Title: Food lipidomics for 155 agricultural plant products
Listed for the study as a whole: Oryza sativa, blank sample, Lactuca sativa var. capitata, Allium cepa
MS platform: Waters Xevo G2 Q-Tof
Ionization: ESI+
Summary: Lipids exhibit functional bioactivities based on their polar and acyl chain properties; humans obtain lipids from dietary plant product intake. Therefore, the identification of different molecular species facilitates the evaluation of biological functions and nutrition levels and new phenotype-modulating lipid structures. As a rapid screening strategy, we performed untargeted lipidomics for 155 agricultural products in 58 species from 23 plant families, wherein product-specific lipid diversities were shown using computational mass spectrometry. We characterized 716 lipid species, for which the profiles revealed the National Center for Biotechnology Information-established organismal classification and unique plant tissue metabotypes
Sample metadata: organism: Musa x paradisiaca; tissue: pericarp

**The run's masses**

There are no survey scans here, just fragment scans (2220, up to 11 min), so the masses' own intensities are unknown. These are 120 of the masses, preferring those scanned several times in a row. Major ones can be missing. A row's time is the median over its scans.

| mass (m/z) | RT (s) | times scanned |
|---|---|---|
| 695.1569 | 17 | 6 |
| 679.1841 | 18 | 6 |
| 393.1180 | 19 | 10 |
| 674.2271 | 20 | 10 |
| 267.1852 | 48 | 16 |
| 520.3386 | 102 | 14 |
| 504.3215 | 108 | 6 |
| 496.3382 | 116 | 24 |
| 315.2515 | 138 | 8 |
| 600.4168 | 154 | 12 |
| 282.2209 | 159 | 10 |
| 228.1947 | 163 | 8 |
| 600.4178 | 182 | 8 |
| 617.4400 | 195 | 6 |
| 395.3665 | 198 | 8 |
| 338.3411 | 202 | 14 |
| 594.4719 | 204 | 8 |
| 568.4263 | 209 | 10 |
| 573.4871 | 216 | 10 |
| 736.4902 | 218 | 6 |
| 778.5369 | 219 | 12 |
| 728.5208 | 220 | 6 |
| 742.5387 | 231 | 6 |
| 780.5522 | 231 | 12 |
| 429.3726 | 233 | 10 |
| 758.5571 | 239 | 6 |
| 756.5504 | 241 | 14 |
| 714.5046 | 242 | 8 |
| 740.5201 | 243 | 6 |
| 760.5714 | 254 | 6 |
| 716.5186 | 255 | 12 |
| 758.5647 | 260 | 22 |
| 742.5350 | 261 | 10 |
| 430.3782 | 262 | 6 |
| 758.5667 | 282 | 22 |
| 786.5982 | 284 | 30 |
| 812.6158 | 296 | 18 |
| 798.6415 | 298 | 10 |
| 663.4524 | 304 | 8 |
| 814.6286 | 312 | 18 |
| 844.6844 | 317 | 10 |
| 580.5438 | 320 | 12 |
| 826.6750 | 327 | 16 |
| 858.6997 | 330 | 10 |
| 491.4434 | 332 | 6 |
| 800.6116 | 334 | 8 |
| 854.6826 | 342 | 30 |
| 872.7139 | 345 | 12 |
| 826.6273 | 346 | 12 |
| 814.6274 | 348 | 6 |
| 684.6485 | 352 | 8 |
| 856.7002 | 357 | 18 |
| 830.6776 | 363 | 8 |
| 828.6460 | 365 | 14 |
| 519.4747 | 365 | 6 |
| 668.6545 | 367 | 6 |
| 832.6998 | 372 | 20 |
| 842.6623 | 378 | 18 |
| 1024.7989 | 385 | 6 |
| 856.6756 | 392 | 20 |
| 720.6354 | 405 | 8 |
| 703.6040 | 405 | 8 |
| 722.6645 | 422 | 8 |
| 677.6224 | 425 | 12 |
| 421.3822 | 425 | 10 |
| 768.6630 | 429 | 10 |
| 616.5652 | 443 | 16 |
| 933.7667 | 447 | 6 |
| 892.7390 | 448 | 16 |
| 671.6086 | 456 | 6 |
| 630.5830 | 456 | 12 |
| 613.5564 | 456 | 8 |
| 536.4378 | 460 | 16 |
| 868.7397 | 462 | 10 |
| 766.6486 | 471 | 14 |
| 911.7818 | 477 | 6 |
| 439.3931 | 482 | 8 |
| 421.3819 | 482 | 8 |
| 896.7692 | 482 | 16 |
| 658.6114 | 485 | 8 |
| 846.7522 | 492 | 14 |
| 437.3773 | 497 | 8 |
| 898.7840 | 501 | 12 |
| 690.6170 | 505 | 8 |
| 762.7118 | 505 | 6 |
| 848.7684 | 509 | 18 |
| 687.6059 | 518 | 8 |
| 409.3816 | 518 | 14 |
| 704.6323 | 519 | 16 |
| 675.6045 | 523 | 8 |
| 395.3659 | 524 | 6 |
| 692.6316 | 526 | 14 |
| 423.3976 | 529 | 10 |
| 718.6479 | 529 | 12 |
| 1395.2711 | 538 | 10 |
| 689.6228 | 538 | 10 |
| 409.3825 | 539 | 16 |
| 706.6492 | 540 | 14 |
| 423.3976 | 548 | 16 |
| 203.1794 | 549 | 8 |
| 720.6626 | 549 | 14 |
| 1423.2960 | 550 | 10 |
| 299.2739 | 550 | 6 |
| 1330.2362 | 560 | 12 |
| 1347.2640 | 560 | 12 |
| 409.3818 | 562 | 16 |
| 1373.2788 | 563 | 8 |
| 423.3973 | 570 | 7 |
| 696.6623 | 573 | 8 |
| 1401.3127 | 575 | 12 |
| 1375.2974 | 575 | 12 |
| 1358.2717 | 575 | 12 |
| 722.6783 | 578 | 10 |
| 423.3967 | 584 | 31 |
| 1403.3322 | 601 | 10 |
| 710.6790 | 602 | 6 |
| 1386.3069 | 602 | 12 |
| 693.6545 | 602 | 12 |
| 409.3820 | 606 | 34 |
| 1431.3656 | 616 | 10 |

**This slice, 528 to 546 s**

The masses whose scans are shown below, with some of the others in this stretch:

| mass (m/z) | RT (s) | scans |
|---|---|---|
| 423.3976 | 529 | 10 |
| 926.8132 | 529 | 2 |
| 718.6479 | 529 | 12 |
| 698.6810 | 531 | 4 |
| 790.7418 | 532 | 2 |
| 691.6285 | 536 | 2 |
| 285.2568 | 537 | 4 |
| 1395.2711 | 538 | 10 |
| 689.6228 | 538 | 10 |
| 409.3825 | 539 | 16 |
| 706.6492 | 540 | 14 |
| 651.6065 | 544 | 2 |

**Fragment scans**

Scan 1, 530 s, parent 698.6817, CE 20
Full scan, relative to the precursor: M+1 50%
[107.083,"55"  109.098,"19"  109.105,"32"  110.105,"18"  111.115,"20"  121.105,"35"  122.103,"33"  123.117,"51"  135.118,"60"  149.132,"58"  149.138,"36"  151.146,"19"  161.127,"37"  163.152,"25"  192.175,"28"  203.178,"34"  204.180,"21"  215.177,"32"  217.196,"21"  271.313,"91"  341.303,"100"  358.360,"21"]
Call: Tentative composition C47H88NO2+. A better scan would help confirm this. Much of the strong signal is not assigned to this ion.

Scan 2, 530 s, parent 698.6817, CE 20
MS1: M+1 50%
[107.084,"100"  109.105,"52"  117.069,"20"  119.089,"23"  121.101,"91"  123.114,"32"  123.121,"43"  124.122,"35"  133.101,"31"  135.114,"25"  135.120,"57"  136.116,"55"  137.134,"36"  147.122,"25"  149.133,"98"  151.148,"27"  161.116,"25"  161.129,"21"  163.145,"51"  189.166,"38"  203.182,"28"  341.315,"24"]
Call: Tentative composition C47H88NO2+. Much of the strong signal is not assigned to this ion.

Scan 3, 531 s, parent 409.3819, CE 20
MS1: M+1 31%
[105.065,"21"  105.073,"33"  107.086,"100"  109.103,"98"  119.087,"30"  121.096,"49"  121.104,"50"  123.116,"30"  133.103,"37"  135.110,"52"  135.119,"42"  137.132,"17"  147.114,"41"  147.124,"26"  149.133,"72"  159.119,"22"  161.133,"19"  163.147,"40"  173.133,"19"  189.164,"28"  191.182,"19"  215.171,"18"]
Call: Tentative composition C30H49+. A better scan would help confirm this.

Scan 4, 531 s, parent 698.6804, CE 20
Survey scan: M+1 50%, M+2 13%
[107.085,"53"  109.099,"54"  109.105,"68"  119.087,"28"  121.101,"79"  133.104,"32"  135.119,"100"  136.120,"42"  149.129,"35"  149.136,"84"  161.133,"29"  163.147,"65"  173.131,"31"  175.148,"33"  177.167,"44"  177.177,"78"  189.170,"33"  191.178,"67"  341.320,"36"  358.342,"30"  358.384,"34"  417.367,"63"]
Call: Tentative composition C47H88NO2+. Much of the strong signal is not assigned to this ion.

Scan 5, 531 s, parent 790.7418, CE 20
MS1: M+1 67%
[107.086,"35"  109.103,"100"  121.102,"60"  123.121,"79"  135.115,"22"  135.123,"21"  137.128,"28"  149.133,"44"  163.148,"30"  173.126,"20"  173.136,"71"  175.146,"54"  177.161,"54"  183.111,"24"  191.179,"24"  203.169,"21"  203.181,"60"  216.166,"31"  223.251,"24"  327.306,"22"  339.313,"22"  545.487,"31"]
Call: Tentative composition C54H96NO2+. Much of the strong signal is not assigned to this ion.

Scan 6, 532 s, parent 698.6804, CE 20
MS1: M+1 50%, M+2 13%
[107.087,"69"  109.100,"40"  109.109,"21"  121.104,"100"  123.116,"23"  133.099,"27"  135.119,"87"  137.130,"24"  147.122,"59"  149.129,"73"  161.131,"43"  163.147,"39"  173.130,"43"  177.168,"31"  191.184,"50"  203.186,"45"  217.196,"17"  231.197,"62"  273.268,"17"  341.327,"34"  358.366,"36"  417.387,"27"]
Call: Tentative composition C47H88NO2+. Much of the strong signal is not assigned to this ion.

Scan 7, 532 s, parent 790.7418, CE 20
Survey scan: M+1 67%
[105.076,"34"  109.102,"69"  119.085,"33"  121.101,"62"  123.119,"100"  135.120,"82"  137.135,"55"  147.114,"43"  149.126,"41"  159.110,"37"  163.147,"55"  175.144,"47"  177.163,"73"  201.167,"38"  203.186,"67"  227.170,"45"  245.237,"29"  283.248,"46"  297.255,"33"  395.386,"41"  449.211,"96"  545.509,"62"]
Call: Tentative composition C54H96NO2+. Much of the strong signal is not assigned to this ion.

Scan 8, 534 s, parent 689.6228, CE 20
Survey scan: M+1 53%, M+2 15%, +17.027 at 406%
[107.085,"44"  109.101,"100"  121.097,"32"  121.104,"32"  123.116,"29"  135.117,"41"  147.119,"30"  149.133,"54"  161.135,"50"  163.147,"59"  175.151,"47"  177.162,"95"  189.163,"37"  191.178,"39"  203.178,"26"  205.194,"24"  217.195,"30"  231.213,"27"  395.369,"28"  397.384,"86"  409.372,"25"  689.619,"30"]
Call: Tentative composition C48H81O2+.
Annotated peaks: 689.619 precursor; 397.384 C29H49+; 395.369 C29H47+; 217.195 C16H25+; 205.194 C15H25+; 203.178 C15H23+; 191.178 C14H23+; 189.163 C14H21+; 149.133 C11H17+; 135.117 C10H15+; 123.116 C9H15+; 109.101 C8H13+; 107.085 C8H11+

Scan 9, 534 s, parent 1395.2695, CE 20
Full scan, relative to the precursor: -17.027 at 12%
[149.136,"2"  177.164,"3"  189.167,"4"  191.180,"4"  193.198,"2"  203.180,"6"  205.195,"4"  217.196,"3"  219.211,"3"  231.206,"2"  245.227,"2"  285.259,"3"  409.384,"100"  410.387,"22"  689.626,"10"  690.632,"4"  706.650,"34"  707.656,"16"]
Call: C96H164NO4+; most likely C48H80O2 as [2M+NH4]+. No structure assigned. Another ion of the same compound would help confirm this.
Annotated peaks: 409.384 C30H49+; 203.180 C15H23+

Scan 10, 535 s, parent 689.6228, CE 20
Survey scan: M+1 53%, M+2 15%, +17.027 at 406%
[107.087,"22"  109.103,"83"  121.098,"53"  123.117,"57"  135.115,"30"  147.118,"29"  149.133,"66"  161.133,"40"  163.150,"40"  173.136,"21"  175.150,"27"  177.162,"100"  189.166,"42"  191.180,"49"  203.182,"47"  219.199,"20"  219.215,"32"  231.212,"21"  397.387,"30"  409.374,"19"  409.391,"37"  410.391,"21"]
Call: Elutes with scan 9, and the two masses fit one molecule, C48H80O2, as [2M+NH4]+ there and [M+H]+ here. So this ion is probably C48H81O2+.

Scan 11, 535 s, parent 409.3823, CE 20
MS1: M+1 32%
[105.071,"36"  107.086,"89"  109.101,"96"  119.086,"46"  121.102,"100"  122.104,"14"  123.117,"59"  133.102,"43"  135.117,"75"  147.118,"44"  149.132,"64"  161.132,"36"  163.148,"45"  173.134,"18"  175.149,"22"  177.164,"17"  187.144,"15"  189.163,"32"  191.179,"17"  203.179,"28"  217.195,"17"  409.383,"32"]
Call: Ion formula C30H49+; adduct and structure open. May be an in-source fragment.
Annotated peaks: 409.383 precursor; 217.195 C16H25+; 203.179 C15H23+; 191.179 C14H23+; 189.163 C14H21+; 177.164 C13H21+; 175.149 C13H19+; 173.134 C13H17+; 163.148 C12H19+; 161.132 C12H17+; 149.132 C11H17+; 135.117 C10H15+; 133.102 C10H13+; 123.117 C9H15+; 119.086 C9H11+; 109.101 C8H13+; 107.086 C8H11+; 105.071 C8H9+

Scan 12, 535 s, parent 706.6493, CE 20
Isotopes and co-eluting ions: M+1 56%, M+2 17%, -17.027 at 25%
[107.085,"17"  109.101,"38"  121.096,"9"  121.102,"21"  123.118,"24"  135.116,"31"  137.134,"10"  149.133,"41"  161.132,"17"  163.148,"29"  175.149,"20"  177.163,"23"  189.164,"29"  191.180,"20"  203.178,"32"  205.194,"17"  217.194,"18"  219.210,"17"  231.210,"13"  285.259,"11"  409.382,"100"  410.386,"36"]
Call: Comes out with scan 9, and the two masses fit one molecule, C48H80O2, as [2M+NH4]+ there and [M+NH4]+ here. So this ion is probably C48H84NO2+.
Annotated peaks: 409.382 C30H49+; 285.259 C21H33+; 231.210 C17H27+; 219.210 C16H27+; 217.194 C16H25+; 205.194 C15H25+; 191.180 C14H23+; 189.164 C14H21+; 177.163 C13H21+; 175.149 C13H19+; 163.148 C12H19+; 161.132 C12H17+; 149.133 C11H17+; 135.116 C10H15+; 123.118 C9H15+; 109.101 C8H13+; 107.085 C8H11+

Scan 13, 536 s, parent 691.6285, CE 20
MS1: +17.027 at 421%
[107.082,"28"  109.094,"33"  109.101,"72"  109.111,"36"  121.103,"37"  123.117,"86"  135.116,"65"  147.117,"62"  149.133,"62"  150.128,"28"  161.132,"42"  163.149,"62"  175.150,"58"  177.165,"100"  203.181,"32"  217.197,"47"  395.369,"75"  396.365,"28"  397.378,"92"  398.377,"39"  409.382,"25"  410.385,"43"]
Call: Tentative composition C48H81O2+. What was isolated is the M+2 isotope of that ion.

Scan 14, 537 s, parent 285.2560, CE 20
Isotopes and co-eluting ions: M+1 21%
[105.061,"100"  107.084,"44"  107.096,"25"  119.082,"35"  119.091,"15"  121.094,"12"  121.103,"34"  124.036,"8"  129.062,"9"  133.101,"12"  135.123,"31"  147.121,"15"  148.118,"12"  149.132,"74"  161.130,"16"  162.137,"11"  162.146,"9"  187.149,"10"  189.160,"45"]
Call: Tentative composition C21H33+. A better scan would help confirm this. Much of the strong signal is not assigned to this ion.

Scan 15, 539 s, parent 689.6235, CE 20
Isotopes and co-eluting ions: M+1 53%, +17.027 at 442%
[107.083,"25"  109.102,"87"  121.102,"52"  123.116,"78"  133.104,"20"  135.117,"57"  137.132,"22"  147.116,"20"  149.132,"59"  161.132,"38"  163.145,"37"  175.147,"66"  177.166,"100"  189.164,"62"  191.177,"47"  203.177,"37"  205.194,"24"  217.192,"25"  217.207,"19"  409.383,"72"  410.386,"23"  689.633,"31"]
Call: Elutes with scan 9, and the two masses fit one molecule, C48H80O2, as [2M+NH4]+ there and [M+H]+ here. That would make the ion C48H81O2+.
Annotated peaks: 409.383 C30H49+; 205.194 C15H25+; 189.164 C14H21+; 175.147 C13H19+; 161.132 C12H17+; 149.132 C11H17+; 137.132 C10H17+; 135.117 C10H15+; 123.116 C9H15+; 109.102 C8H13+

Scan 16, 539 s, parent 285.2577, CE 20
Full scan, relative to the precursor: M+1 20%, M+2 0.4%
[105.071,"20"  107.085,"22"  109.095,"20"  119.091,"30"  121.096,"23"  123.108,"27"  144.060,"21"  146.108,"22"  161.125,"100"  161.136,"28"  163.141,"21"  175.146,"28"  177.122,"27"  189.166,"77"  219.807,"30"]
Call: Tentative composition C21H33+. A better scan would help confirm this. Much of the strong signal is not assigned to this ion.

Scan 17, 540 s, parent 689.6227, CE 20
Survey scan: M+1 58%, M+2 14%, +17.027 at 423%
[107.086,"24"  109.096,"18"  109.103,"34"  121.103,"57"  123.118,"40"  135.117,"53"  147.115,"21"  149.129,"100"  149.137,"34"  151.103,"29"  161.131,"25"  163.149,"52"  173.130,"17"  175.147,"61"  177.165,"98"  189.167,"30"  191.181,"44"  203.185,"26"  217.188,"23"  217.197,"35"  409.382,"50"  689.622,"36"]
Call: Comes out with scan 9, and the two masses fit one molecule, C48H80O2, as [2M+NH4]+ there and [M+H]+ here. The ion is then C48H81O2+.

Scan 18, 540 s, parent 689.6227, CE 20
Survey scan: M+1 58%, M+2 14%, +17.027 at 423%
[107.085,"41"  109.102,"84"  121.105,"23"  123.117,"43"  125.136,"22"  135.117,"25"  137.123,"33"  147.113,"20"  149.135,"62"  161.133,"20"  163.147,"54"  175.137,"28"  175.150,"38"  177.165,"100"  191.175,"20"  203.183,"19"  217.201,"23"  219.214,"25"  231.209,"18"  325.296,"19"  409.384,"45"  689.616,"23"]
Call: Appears at about the same time as scan 9, and together they fit one molecule, C48H80O2, as [2M+NH4]+ there and [M+H]+ here. That would make the ion C48H81O2+.
Annotated peaks: 689.616 precursor; 409.384 C30H49+; 231.209 C17H27+; 177.165 C13H21+; 163.147 C12H19+; 161.133 C12H17+; 135.117 C10H15+; 123.117 C9H15+; 109.102 C8H13+; 107.085 C8H11+

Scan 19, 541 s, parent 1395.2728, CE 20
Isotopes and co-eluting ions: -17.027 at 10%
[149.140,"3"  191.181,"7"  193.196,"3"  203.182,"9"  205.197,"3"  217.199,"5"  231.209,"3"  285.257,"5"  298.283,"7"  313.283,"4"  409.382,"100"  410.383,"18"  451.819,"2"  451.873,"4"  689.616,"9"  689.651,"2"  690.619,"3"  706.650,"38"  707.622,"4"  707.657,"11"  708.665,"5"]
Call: C96H164NO4+; most likely C48H80O2 as [2M+NH4]+. No structure assigned. Another ion of the same compound would help confirm this.
Annotated peaks: 409.382 C30H49+; 285.257 C21H33+; 191.181 C14H23+

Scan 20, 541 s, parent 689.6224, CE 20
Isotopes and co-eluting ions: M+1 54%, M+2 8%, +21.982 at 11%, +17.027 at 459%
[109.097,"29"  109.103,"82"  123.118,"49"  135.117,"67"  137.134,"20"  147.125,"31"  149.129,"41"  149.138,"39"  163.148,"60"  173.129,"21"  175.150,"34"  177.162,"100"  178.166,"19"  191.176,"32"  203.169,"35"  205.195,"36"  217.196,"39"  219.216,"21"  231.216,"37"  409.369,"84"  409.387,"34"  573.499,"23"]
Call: Elutes with scan 9, and the two masses fit one molecule, C48H80O2, as [2M+NH4]+ there and [M+H]+ here. The ion is then C48H81O2+.

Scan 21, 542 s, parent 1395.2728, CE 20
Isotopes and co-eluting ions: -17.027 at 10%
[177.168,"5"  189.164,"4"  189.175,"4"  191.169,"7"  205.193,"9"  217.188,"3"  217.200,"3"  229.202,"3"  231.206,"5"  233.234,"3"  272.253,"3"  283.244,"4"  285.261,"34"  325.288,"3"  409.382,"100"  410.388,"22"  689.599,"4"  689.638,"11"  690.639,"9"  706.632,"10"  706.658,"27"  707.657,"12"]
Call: Ion formula C96H164NO4+; adduct and structure open. Another ion of the same compound would help confirm this.

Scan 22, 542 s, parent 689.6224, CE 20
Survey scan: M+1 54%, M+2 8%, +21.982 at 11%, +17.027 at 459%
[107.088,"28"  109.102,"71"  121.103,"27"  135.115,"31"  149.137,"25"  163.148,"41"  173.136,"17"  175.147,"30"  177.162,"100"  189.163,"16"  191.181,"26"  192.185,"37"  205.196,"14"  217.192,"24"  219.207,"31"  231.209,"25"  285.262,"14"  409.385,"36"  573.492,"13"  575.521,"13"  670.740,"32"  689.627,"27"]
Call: Appears at about the same time as scan 9, and together they fit one molecule, C48H80O2, as [2M+NH4]+ there and [M+H]+ here. That would make the ion C48H81O2+.

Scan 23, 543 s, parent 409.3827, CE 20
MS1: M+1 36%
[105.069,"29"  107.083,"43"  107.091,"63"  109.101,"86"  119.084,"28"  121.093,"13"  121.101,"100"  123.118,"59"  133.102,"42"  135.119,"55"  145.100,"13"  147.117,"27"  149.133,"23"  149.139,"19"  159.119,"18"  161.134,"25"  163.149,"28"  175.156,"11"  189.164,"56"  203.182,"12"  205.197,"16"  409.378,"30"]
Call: Tentative composition C30H49+. May be an in-source fragment.
Annotated peaks: 189.164 C14H21+; 163.149 C12H19+; 149.133 C11H17+; 147.117 C11H15+; 133.102 C10H13+; 123.118 C9H15+; 109.101 C8H13+; 105.069 C8H9+

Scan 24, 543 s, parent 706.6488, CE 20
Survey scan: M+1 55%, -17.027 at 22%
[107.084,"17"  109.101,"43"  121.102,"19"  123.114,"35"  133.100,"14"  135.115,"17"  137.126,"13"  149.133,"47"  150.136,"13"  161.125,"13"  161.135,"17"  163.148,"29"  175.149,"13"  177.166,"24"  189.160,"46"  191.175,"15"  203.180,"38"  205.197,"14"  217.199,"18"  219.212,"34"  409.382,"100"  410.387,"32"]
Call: Elutes with scan 9, and the two masses fit one molecule, C48H80O2, as [2M+NH4]+ there and [M+NH4]+ here. So this ion is probably C48H84NO2+.

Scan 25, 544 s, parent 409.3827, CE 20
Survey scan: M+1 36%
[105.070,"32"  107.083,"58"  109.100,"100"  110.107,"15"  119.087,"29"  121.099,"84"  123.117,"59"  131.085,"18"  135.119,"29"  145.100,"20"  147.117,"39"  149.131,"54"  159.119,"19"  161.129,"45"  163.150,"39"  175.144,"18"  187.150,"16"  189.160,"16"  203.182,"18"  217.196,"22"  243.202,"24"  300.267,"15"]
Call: Ion formula C30H49+; adduct and structure open. May be an in-source fragment. Much of the strong signal is not assigned to this ion.

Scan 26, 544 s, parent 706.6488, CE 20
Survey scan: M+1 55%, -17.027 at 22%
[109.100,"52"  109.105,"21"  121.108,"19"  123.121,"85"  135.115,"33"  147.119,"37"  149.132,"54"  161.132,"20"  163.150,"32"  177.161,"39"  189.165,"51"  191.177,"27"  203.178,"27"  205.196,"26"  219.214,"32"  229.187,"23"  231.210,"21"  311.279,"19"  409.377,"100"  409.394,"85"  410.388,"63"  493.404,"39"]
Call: Elutes with scan 9, and the two masses fit one molecule, C48H80O2, as [2M+NH4]+ there and [M+NH4]+ here. That would make the ion C48H84NO2+.

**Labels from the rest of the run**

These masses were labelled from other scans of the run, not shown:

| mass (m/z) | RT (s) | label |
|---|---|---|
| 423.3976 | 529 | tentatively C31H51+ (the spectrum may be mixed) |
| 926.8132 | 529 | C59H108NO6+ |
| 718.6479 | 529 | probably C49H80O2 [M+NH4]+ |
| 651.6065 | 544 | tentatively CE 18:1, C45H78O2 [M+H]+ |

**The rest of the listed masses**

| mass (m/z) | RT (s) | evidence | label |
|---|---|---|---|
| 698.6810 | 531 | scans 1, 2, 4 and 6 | tentatively C47H88NO2+ (the spectrum may be mixed) |
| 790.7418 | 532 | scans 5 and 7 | tentatively C54H96NO2+ (the spectrum may be mixed) |
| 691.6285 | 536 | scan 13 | perhaps an isotope peak of C48H81O2+ |
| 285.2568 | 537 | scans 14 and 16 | tentatively C21H33+ (the spectrum may be mixed) |
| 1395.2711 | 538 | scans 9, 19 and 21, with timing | probably [2M+NH4]+ of the molecule that gives 689.6228 (C48H80O2) |
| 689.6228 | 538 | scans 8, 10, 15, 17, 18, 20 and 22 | probably C48H80O2 [M+H]+ |
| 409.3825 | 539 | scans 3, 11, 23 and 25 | tentatively C30H49+ |
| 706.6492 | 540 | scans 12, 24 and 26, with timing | probably [M+NH4]+ of the molecule that gives 689.6228 (C48H80O2) |

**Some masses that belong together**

- At 538 s, 3 masses probably come from one molecule, C48H80O2: 689.6228 [M+H]+, 706.6492 [M+NH4]+ and 1395.2711 [2M+NH4]+.